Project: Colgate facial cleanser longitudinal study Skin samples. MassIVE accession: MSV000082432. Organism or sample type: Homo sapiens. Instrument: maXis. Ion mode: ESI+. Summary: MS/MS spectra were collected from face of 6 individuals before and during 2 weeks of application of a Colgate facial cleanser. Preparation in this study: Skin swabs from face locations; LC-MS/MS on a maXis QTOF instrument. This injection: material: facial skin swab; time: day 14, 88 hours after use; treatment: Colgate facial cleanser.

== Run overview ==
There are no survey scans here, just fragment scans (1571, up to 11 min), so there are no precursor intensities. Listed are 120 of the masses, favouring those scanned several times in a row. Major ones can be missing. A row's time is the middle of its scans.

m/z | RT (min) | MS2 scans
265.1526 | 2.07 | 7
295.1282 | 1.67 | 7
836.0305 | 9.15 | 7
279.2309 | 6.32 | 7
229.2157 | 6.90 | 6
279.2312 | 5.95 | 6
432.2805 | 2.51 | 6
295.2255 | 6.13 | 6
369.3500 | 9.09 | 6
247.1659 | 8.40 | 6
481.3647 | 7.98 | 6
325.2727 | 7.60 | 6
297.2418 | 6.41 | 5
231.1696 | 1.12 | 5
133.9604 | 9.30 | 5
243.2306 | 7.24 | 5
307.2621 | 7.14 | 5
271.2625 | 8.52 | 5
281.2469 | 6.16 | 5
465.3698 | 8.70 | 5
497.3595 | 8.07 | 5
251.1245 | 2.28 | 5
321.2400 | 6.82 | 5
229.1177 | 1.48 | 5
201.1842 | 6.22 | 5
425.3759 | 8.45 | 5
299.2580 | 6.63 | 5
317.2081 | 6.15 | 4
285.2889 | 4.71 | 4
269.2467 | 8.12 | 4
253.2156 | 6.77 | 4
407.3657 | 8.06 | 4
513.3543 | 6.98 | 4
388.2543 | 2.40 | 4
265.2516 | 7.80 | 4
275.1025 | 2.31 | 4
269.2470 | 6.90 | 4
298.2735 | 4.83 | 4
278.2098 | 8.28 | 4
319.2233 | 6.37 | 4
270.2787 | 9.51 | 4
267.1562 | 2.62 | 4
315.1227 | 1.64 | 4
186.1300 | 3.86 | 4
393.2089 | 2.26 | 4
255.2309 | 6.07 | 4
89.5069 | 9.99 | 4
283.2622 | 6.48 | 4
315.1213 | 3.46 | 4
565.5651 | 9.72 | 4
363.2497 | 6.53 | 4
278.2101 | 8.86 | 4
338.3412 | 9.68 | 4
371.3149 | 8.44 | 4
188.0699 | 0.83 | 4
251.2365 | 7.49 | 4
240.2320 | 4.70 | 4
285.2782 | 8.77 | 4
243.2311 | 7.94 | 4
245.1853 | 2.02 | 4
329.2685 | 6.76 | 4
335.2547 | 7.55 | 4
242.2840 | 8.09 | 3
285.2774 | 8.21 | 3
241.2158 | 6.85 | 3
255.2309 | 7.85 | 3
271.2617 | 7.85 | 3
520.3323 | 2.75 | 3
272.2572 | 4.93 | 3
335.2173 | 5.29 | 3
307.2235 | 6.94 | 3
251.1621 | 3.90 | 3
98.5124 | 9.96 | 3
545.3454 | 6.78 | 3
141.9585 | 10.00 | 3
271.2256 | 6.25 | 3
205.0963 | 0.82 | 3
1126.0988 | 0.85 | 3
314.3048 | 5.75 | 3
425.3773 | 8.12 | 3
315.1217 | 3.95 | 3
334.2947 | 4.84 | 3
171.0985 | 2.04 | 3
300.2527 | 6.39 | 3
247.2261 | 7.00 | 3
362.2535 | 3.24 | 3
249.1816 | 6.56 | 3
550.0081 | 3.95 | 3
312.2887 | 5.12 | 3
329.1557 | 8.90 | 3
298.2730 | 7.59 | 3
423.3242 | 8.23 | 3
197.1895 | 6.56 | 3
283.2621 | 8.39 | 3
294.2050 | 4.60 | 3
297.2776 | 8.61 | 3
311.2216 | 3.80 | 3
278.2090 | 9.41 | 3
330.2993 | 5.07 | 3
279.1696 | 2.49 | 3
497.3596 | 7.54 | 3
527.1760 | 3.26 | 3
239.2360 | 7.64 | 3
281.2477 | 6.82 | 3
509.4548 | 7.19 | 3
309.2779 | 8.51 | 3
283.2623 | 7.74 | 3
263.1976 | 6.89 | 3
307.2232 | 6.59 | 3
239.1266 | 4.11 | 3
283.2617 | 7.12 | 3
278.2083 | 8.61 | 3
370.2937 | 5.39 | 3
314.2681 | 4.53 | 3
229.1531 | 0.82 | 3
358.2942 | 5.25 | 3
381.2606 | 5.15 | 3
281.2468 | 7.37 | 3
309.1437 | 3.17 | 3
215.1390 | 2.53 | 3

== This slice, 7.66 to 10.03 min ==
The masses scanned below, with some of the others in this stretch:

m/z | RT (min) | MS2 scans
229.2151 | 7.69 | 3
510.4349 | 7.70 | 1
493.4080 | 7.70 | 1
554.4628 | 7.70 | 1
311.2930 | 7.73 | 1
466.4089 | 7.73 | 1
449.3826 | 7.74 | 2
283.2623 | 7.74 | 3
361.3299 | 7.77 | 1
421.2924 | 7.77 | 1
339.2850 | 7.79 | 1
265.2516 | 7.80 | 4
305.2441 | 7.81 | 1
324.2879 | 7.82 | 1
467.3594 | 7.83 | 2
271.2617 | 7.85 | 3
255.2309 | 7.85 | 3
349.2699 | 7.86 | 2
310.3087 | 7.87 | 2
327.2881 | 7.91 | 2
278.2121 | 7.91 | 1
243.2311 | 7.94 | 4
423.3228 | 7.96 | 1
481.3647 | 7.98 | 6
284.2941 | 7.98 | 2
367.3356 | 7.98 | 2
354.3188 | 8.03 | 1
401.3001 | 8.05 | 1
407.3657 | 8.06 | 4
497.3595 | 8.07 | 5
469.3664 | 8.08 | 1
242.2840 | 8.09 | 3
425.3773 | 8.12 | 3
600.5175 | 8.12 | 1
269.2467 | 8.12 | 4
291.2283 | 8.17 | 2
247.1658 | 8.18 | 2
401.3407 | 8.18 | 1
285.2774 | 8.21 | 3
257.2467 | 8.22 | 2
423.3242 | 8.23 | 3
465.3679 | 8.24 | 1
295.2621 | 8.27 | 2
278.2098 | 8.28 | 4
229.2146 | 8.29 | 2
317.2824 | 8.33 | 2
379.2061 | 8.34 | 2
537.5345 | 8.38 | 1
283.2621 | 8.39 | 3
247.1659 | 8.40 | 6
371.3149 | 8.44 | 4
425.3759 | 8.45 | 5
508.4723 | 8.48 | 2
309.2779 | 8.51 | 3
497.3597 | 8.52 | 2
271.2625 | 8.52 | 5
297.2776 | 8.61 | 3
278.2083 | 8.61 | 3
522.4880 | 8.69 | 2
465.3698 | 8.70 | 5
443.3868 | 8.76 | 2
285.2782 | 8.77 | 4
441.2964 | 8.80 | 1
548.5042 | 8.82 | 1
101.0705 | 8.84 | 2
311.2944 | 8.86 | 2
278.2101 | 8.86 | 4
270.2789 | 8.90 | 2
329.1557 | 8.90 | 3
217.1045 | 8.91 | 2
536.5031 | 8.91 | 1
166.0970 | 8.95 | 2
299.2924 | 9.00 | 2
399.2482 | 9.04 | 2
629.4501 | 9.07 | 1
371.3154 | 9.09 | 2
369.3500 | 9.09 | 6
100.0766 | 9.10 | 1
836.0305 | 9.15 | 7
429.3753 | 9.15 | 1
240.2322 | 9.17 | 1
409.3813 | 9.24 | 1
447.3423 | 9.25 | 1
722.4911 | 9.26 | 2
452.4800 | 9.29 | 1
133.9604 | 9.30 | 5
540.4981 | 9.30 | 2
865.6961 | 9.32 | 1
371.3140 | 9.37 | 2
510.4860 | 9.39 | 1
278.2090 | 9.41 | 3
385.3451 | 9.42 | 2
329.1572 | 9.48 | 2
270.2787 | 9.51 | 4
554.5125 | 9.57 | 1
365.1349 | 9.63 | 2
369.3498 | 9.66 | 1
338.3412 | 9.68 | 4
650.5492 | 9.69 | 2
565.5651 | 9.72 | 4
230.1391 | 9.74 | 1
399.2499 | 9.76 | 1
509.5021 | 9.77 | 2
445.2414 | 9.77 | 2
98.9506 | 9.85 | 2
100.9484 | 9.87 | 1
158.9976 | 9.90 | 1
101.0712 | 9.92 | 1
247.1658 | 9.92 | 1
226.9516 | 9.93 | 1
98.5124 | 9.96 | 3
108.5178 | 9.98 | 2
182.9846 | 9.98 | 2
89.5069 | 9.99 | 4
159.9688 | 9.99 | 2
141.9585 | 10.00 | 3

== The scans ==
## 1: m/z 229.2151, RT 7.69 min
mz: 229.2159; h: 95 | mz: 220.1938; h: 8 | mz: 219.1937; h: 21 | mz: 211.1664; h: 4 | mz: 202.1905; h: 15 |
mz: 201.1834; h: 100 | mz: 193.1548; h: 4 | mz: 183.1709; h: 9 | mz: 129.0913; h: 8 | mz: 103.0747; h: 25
[M+H]+ of C14H28O2; a weak lead is Ethyl dodecanoate, CCCCCCCCCCCC(=O)OCC or something close to it. A better scan would help confirm this. Estimated probability 0.52.
Peaks: 229.2159 C14H29O2+ (precursor); 201.1834 C12H25O2+ loss of C2H4; 129.0913 C7H13O2+; 103.0747 C5H11O2+

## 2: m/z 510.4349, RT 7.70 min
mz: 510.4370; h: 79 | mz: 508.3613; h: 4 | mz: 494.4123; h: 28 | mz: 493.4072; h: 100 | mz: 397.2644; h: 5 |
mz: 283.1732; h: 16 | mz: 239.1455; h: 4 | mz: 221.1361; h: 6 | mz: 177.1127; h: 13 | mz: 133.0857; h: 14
Ion formula probably C27H60NO7+. Another ion of the same compound would help confirm this. Estimated probability 0.73.
Peaks: 510.4370 C27H60NO7+ (precursor); 493.4072 C27H57O7+ loss of NH3; 283.1732 C12H27O7+

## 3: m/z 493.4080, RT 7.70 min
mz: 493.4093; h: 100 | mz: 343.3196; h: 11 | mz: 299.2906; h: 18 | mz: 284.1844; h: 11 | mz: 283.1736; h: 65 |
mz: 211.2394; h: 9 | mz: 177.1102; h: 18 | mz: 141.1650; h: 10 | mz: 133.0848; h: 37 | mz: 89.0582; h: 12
Ion formula probably C27H57O7+. A better scan would help confirm this. Estimated probability 0.76.
Peaks: 493.4093 C27H57O7+ (precursor); 343.3196 C21H43O3+; 283.1736 C12H27O7+
Candidates for C27H56O7 [M+H]+, with the chance of each: 0.13 CCCCCCCCCCCCCCCOCCOCCOCCOCCOCCOCCO; 0.87 other

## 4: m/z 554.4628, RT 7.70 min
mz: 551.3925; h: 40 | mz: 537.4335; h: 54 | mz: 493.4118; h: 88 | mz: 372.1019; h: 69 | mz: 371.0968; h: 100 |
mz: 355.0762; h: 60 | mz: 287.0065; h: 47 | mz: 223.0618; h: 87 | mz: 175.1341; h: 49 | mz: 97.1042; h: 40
Ion formula probably C29H64NO8+. A better scan would help confirm this. Some main peaks are unassigned, so the spectrum may be mixed.

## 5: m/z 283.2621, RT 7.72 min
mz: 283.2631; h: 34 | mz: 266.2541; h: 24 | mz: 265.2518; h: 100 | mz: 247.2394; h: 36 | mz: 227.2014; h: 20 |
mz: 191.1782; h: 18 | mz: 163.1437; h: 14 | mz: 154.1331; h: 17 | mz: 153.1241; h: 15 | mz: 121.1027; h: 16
Probably FA 18:1, C18H34O2, as [M+H]+. A better scan would help confirm this. Estimated probability 0.83.
Peaks: 283.2631 C18H35O2+ (precursor); 265.2518 C18H33O+ loss of H2O; 227.2014 C14H27O2+ loss of C4H8

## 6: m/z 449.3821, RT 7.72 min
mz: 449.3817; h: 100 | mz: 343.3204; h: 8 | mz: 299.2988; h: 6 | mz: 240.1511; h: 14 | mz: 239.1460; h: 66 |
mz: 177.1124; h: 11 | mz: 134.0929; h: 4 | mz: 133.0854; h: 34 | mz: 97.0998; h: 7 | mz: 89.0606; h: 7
The ion is C25H53O6+. A better scan would help confirm this.

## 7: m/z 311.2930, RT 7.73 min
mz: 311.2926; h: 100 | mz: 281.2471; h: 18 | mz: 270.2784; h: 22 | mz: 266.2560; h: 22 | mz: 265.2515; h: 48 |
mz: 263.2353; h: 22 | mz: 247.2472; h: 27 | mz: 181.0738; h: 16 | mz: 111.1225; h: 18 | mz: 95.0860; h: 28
Ion formula probably C20H39O2+.

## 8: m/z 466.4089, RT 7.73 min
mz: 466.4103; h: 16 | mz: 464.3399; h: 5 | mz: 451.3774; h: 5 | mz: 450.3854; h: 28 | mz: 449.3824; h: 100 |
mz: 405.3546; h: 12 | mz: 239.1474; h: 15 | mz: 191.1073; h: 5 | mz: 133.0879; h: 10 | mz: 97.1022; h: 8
[M+NH4]+ of C25H52O6; a weak lead is CCCCCCCCCCCCCCCOCCOCCOCCOCCOCCO or something close to it. Estimated probability 0.54.
Peaks: 466.4103 C25H56NO6+ (precursor); 449.3824 C25H53O6+ loss of NH3; 405.3546 C23H49O5+ loss of C2H7NO; 239.1474 C10H23O6+; 97.1022 C7H13+

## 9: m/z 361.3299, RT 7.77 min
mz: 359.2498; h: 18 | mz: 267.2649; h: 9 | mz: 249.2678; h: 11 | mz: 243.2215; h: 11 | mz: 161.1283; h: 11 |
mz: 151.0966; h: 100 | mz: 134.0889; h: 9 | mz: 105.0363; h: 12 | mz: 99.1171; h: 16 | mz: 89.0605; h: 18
[M+H]+ of C21H44O4; a weak lead is 2-[2-(2-pentadecoxyethoxy)ethoxy]ethanol, CCCCCCCCCCCCCCCOCCOCCOCCO or something close to it. Estimated probability 0.69.
Peaks: 151.0966 C6H15O4+; 99.1171 C7H15+

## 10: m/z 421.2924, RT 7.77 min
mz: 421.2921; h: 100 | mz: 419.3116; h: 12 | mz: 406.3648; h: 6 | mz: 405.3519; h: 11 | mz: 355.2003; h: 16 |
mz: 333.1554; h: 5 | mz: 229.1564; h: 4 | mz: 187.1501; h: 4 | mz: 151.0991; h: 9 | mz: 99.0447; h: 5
The ion is C23H42NaO5+. Another ion of the same compound would help confirm this.

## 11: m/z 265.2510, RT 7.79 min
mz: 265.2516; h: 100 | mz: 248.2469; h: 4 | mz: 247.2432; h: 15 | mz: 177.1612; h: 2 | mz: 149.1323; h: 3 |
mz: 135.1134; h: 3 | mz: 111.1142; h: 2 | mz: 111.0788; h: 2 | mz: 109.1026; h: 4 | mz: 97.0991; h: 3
Appears at about the same time as scan 5, and together they fit one molecule, C18H34O2, as [M+H]+ there and [M+H-H2O]+ here. The ion is then C18H33O+.

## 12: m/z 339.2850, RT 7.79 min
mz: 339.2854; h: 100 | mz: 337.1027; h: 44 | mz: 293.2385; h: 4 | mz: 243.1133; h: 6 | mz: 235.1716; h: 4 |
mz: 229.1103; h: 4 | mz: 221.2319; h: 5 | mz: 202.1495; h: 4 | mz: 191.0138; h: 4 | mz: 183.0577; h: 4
Ion formula probably C19H40NaO3+. Another ion of the same compound would help confirm this.

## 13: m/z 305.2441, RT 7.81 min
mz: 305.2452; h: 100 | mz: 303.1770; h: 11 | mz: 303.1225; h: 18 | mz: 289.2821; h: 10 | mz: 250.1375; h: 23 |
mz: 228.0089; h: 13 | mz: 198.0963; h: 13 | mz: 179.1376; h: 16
Appears at about the same time as scan 5, and together they fit one molecule, C18H34O2, as [M+H]+ there and [M+Na]+ here. Without that clue: Ion formula probably C20H33O2+. A better scan would help confirm this.

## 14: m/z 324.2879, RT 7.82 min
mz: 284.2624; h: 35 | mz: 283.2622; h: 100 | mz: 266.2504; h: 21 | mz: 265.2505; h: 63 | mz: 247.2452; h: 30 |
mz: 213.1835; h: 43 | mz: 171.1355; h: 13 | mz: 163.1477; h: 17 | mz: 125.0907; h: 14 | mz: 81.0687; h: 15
Ion formula probably C20H38NO2+. Estimated probability 0.78.
Peaks: 283.2622 C18H35O2+ loss of C2H3N; 265.2505 C18H33O+ loss of C2H5NO; 213.1835 C13H25O2+; 163.1477 C12H19+; 81.0687 C6H9+

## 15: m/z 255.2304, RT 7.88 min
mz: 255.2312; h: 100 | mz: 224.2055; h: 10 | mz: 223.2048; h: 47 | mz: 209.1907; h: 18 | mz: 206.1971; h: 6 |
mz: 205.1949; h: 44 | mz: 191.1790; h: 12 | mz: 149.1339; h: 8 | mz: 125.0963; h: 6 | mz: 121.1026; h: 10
The ion is C16H31O2+. Estimated probability 1.00.
Peaks: 255.2312 C16H31O2+ (precursor); 223.2048 C15H27O+ loss of CH4O; 209.1907 C14H25O+ loss of C2H6O; 205.1949 C15H25+; 191.1790 C14H23+; 125.0963 C8H13O+

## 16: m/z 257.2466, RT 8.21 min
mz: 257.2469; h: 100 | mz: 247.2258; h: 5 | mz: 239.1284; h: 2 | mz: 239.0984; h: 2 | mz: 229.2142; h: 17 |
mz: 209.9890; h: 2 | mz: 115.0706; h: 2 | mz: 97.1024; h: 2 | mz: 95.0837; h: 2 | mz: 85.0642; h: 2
The ion is C16H33O2+. Estimated probability 0.98. Likely class: Fatty Acyls. May be an in-source fragment.
Peaks: 257.2469 C16H33O2+ (precursor); 229.2142 C14H29O2+ loss of C2H4; 85.0642 C5H9O+

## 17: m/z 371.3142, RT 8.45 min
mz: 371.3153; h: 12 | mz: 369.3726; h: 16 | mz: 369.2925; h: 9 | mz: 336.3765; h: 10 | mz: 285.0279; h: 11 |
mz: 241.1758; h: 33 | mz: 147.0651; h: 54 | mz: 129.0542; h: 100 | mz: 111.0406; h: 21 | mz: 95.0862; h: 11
The ion is C22H43O4+. Estimated probability 0.98.
Peaks: 371.3153 C22H43O4+ (precursor); 147.0651 C6H11O4+; 129.0542 C6H9O3+; 95.0862 C7H11+

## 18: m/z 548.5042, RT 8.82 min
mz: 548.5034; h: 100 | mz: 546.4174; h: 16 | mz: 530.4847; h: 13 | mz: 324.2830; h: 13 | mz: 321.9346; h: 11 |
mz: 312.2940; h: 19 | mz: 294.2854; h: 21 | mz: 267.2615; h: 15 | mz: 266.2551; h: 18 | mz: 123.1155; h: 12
Formula: undetermined. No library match.

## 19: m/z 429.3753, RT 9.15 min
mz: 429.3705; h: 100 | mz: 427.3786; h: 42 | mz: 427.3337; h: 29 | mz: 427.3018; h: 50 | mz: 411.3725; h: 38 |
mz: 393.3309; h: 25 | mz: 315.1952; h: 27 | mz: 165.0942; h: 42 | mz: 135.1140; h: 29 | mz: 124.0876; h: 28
The ion is C29H49O2+. A better scan would help confirm this. Some main peaks are unassigned, so the spectrum may be mixed.

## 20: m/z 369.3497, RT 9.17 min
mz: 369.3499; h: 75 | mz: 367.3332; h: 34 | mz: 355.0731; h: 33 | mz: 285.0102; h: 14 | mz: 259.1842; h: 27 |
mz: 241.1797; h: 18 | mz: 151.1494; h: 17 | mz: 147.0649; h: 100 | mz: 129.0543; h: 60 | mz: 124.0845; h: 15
Ion formula probably C27H45+. A better scan would help confirm this. Some main peaks are unassigned, so the spectrum may be mixed.

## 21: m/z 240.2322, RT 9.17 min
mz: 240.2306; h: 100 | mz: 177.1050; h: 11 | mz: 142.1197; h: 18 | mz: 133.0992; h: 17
Ion formula probably C15H30NO+.

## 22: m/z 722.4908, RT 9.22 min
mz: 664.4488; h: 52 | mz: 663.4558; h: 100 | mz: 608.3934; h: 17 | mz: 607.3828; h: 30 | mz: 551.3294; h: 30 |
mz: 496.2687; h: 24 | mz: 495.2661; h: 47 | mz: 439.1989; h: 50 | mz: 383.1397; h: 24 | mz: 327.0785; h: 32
Ion formula probably C44H69NO5P+. Estimated probability 0.58.
Peaks: 664.4488 C41H63NO4P+ loss of C3H6O; 663.4558 C42H64O4P+ loss of C2H5NO; 551.3294 C34H48O4P+; 495.2661 C30H40O4P+; 439.1989 C26H32O4P+

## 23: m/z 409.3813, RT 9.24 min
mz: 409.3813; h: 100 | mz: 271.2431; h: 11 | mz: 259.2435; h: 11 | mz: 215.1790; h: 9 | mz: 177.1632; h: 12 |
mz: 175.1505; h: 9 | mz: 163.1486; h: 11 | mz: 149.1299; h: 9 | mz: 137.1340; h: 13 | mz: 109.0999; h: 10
Ion formula probably C30H49+.

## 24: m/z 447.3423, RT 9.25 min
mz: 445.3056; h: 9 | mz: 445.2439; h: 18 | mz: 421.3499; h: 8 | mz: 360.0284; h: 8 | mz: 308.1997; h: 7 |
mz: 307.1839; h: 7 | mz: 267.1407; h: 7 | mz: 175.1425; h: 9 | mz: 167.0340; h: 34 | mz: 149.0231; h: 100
Ion C28H47O4+, likely [M+H]+ of C28H46O4; structure open. A better scan would help confirm this. Estimated probability 0.81.
Peaks: 167.0340 C8H7O4+; 149.0231 C8H5O3+

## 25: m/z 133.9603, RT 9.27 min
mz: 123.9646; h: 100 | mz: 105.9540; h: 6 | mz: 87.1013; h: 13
Reads as inorganic or metal-containing ion. A better scan would help confirm this. Estimated probability 0.75.

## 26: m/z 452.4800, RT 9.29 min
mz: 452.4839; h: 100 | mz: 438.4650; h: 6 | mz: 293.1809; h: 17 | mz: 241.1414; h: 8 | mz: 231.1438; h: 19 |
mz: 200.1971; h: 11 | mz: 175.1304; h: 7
Ion formula probably C30H62NO+. A better scan would help confirm this.

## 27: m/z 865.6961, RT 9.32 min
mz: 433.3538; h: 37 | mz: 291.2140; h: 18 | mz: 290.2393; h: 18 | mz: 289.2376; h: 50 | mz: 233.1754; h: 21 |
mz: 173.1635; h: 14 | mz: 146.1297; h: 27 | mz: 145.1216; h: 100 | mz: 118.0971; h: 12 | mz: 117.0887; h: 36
Ion formula probably C48H97O12+. Estimated probability 0.57.
Peaks: 433.3538 C24H49O6+; 291.2140 C15H31O5+; 289.2376 C16H33O4+; 233.1754 C12H25O4+; 145.1216 C8H17O2+

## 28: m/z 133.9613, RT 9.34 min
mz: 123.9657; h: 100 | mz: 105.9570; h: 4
Reads as inorganic or metal-containing ion. A better scan would help confirm this. Estimated probability 0.60.

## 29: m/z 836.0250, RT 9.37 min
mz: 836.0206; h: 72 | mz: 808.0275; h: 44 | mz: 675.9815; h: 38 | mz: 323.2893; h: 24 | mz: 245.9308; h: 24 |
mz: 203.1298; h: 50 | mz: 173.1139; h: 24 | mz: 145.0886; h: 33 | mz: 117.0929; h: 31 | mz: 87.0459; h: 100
Mass differences fit CO to 808.0275. Formula: undetermined. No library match.

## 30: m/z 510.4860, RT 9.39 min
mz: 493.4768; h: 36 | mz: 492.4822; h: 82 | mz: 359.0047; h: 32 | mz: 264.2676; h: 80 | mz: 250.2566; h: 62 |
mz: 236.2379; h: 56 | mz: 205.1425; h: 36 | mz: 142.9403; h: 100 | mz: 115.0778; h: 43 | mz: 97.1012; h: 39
Ion formula probably C32H64NO3+. Some main peaks are unassigned, so the spectrum may be mixed.

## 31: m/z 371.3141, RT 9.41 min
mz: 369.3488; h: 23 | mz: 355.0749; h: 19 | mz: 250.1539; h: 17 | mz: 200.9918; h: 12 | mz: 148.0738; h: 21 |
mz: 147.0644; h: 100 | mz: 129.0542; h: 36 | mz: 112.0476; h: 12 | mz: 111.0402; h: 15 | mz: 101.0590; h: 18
The ion is C22H43O4+. Estimated probability 0.92.
Peaks: 147.0644 C6H11O4+; 129.0542 C6H9O3+; 101.0590 C5H9O2+

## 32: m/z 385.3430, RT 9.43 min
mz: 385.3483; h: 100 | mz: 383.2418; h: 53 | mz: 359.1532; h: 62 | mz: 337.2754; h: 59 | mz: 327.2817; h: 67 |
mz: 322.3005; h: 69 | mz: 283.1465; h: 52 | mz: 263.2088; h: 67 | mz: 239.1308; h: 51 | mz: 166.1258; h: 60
Ion formula probably C27H45O+. A better scan would help confirm this. Some main peaks are unassigned, so the spectrum may be mixed.

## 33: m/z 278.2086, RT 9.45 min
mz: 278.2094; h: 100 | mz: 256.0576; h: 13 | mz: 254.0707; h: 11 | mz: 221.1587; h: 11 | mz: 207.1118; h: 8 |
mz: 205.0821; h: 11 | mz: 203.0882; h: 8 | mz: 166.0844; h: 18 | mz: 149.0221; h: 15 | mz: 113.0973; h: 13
Ion formula probably C17H28NO2+. A better scan would help confirm this.

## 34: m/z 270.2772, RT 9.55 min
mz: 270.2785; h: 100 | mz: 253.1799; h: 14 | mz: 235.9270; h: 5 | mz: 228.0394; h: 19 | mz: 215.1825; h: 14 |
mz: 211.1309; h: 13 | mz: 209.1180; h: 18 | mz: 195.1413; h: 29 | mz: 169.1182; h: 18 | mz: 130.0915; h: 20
Ion formula probably C17H36NO+. A better scan would help confirm this. Some main peaks are unassigned, so the spectrum may be mixed.

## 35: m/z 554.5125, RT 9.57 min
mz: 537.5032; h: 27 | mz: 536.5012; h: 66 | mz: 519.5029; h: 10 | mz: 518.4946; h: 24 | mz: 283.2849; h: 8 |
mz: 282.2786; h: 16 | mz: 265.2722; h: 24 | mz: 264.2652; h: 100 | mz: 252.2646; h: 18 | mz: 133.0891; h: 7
The ion is C34H68NO4+. A better scan would help confirm this. Some main peaks are unassigned, so the spectrum may be mixed.

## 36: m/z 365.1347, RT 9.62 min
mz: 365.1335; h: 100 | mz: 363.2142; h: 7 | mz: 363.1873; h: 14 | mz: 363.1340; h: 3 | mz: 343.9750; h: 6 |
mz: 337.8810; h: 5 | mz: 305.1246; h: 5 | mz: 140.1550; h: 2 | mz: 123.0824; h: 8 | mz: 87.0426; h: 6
The ion is C20H22NaO5+. Another ion of the same compound would help confirm this.

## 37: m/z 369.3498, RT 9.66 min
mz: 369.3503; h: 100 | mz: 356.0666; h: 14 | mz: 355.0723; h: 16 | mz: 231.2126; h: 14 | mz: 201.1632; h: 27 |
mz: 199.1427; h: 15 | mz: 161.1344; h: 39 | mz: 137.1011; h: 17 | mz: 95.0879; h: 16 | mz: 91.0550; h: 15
The ion is C27H45+. A better scan would help confirm this. Some main peaks are unassigned, so the spectrum may be mixed.

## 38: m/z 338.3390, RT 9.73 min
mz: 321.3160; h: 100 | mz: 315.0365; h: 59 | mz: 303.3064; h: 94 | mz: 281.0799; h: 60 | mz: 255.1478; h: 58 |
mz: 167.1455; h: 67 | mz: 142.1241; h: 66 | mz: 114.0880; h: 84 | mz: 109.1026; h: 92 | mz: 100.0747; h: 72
The ion is C22H44NO+. A better scan would help confirm this.

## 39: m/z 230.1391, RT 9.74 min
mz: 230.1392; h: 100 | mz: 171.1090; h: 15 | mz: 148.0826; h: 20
Ion formula probably C11H20NO4+. A better scan would help confirm this.

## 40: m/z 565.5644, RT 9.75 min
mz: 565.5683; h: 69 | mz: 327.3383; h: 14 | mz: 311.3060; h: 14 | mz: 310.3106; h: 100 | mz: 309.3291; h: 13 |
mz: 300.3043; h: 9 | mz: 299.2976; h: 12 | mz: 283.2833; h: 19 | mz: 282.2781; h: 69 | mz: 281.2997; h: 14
Likely N-[2-(hexadecanoylamino)ethyl]octadecanamide, CCCCCCCCCCCCCCCCCC(=O)NCCNC(=O)CCCCCCCCCCCCCCC or a close isomer (C36H72N2O2, [M+H]+). Estimated probability 0.71.
Peaks: 565.5683 C36H73N2O2+ (precursor); 327.3383 C20H43N2O+; 311.3060 C19H39N2O+; 310.3106 C20H40NO+; 282.2781 C18H36NO+

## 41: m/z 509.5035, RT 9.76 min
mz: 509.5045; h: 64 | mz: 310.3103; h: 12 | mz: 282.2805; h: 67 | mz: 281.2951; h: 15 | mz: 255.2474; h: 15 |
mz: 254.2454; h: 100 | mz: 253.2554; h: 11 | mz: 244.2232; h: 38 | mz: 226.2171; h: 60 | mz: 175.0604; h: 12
Ion formula probably C32H65N2O2+. A better scan would help confirm this. Estimated probability 0.78.
Peaks: 509.5045 C32H65N2O2+ (precursor); 310.3103 C20H40NO+; 282.2805 C18H36NO+; 281.2951 C18H37N2+; 254.2454 C16H32NO+; 226.2171 C14H28NO+
Candidates for C32H64N2O2 [M+H]+, with the chance of each: 0.10 N-[2-(tetradecanoylamino)ethyl]hexadecanamide, CCCCCCCCCCCCCCCC(=O)NCCNC(=O)CCCCCCCCCCCCC; 0.90 other

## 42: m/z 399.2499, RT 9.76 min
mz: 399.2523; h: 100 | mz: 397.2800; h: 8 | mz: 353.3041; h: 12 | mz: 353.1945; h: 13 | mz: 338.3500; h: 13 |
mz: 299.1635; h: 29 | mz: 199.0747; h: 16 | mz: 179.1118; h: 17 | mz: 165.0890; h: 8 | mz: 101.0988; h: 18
[M+H]+ of C18H39O7P; a weak lead is Tri(butoxyethyl)phosphate, CCCCOCCOP(=O)(OCCOCCCC)OCCOCCCC or something close to it.

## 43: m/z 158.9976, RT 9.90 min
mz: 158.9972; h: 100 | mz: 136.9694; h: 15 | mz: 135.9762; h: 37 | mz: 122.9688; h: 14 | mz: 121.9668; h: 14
Reads as inorganic or metal-containing ion. Estimated probability 0.80.

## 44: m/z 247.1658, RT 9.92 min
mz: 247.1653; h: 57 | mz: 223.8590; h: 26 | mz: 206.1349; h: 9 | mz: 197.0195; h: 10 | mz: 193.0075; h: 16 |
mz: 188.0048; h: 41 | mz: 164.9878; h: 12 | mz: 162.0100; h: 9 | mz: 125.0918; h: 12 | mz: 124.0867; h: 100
The ion is C12H19N6+. A better scan would help confirm this.

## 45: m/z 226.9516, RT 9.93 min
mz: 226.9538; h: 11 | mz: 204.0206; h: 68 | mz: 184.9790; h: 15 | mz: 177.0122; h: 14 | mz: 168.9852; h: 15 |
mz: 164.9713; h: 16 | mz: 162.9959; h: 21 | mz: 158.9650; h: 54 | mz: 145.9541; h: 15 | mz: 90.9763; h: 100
Reads as salt cluster ion. Estimated probability 0.96.

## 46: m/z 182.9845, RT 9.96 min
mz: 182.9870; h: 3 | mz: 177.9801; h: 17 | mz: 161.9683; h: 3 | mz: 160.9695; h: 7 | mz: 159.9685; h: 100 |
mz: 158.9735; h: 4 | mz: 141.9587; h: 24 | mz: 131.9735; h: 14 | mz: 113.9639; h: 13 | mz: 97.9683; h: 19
Reads as inorganic or metal-containing ion. Estimated probability 0.80.

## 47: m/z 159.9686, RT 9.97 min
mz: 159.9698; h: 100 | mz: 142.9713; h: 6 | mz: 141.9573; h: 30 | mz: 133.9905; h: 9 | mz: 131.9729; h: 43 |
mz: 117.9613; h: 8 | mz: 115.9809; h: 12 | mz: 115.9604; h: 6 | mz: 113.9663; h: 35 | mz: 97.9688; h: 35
Reads as inorganic or metal-containing ion. Estimated probability 0.80.

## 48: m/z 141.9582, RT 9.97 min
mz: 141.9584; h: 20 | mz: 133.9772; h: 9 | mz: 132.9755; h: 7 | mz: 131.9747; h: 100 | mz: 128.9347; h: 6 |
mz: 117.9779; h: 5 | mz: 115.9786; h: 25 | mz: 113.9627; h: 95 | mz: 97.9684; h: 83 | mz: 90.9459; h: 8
Reads as inorganic or metal-containing ion. Estimated probability 0.80.

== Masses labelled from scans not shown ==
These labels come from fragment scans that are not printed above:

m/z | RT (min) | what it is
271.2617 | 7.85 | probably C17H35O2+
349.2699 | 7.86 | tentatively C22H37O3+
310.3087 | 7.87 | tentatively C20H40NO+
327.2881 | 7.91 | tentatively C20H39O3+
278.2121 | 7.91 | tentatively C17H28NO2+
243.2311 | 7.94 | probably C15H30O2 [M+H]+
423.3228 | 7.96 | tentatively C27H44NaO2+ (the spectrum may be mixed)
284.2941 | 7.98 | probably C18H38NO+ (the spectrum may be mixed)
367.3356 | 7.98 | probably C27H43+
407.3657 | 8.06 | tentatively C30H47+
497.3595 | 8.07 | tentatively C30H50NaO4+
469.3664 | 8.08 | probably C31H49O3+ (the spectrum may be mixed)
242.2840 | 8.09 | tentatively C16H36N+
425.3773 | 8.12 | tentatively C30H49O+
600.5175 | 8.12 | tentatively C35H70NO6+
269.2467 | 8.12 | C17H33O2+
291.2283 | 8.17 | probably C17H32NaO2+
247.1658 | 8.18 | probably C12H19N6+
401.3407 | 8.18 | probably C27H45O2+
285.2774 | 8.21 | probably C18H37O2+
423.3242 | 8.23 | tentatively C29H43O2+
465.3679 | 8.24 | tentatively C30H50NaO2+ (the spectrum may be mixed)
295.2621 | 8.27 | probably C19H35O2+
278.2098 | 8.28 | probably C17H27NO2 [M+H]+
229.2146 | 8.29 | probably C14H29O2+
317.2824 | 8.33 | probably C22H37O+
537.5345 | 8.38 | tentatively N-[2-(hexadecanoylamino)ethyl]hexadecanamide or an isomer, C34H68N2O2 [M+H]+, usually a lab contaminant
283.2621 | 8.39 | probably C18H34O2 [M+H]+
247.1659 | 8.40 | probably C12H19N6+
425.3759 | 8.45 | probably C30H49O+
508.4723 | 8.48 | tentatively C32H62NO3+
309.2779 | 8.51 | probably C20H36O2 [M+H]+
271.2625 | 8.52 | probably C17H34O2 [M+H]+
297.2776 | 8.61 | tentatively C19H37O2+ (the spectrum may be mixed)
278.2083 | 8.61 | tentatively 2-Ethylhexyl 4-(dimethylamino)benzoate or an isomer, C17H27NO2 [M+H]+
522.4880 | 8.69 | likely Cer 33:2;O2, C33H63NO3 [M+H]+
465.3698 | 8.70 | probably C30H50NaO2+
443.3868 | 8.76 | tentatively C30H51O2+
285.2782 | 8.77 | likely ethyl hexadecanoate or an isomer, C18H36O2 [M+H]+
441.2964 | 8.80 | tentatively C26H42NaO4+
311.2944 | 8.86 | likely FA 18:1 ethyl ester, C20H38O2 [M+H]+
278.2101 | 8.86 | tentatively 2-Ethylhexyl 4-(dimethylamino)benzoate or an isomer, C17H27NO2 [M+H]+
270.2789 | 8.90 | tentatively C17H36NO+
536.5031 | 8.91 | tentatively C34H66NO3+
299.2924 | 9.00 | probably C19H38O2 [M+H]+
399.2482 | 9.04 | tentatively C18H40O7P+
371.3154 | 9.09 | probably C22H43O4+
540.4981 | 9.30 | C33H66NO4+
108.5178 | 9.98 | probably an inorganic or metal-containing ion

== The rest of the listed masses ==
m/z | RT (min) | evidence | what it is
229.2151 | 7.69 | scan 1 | tentatively Ethyl dodecanoate or an isomer, C14H28O2 [M+H]+
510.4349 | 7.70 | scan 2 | tentatively C27H60NO7+
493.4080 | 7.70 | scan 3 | tentatively C27H57O7+
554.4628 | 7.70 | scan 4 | tentatively C29H64NO8+ (the spectrum may be mixed)
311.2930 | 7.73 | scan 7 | tentatively C20H39O2+
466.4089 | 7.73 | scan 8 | tentatively CCCCCCCCCCCCCCCOCCOCCOCCOCCOCCO or an isomer, C25H52O6 [M+NH4]+, usually a lab contaminant
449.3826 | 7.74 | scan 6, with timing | probably [M+H]+ of the molecule that gives 466.4089 (tentatively CCCCCCCCCCCCCCCOCCOCCOCCOCCOCCO or an isomer), usually a lab contaminant
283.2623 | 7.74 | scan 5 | likely FA 18:1, C18H34O2 [M+H]+
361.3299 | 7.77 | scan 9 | tentatively 2-[2-(2-pentadecoxyethoxy)ethoxy]ethanol or an isomer, C21H44O4 [M+H]+, usually a lab contaminant
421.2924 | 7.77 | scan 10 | probably C23H42NaO5+
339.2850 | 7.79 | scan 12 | tentatively C19H40NaO3+
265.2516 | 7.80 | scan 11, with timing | probably [M+H-H2O]+ of the molecule that gives 283.2623 (likely FA 18:1)
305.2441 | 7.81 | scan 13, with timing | tentatively C20H33O2+, though it may just be [M+Na]+ of the molecule that gives 283.2623 (likely FA 18:1)
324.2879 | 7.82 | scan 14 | tentatively C20H38NO2+
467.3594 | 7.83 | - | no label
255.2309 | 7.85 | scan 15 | C16H31O2+
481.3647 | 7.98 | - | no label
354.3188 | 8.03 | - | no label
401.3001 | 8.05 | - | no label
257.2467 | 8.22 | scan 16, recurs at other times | C16H33O2+ (perhaps background, or a peak's tail)
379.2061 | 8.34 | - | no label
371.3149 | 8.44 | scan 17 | C22H43O4+
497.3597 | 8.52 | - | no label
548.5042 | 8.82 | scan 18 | no label
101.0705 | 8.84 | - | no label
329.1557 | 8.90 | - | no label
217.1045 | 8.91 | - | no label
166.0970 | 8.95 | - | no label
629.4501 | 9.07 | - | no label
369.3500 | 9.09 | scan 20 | tentatively C27H45+ (the spectrum may be mixed)
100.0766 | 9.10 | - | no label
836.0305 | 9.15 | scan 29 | no label
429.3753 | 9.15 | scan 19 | probably C29H49O2+ (the spectrum may be mixed)
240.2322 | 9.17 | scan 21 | tentatively C15H30NO+
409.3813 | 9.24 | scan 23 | tentatively C30H49+
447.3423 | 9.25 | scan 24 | probably C28H46O4 [M+H]+
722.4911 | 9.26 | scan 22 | tentatively C44H69NO5P+
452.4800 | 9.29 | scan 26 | tentatively C30H62NO+
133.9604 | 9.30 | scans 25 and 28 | probably an inorganic or metal-containing ion
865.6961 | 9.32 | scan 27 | tentatively C48H97O12+
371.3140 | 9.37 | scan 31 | C22H43O4+
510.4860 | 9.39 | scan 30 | tentatively C32H64NO3+ (the spectrum may be mixed)
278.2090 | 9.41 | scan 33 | tentatively C17H28NO2+
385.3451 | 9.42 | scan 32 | tentatively C27H45O+ (the spectrum may be mixed)
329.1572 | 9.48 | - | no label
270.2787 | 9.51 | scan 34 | tentatively C17H36NO+ (the spectrum may be mixed)
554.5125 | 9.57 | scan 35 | probably C34H68NO4+ (the spectrum may be mixed)
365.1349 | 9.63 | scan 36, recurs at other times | probably C20H22NaO5+ (perhaps background, or a peak's tail)
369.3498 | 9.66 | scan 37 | probably C27H45+ (the spectrum may be mixed)
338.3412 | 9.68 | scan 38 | probably C22H44NO+
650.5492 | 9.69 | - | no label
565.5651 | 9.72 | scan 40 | likely N-[2-(hexadecanoylamino)ethyl]octadecanamide or an isomer, C36H72N2O2 [M+H]+, usually a lab contaminant
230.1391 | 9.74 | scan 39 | tentatively C11H20NO4+
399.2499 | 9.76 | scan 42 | tentatively Tri(butoxyethyl)phosphate or an isomer, C18H39O7P [M+H]+, usually a lab contaminant
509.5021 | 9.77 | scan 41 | tentatively C32H65N2O2+
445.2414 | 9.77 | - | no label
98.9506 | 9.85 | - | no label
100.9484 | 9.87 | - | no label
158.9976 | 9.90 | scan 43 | probably an inorganic or metal-containing ion
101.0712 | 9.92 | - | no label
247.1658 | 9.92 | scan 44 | probably C12H19N6+
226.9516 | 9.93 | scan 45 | probably a salt cluster ion
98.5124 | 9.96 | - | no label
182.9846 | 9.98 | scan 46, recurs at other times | probably an inorganic or metal-containing ion (perhaps background, or a peak's tail)
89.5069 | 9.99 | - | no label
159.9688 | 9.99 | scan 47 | probably an inorganic or metal-containing ion
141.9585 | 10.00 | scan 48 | probably an inorganic or metal-containing ion

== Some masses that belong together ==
- At 7.73 min, 2 masses probably come from one molecule, tentatively CCCCCCCCCCCCCCCOCCOCCOCCOCCOCCO or an isomer (C25H52O6), usually a lab contaminant: 466.4089 [M+NH4]+ and 449.3826 [M+H]+.
- At 7.74 min, 2 masses probably come from one molecule, likely FA 18:1 (C18H34O2): 283.2623 [M+H]+ and 265.2516 [M+H-H2O]+.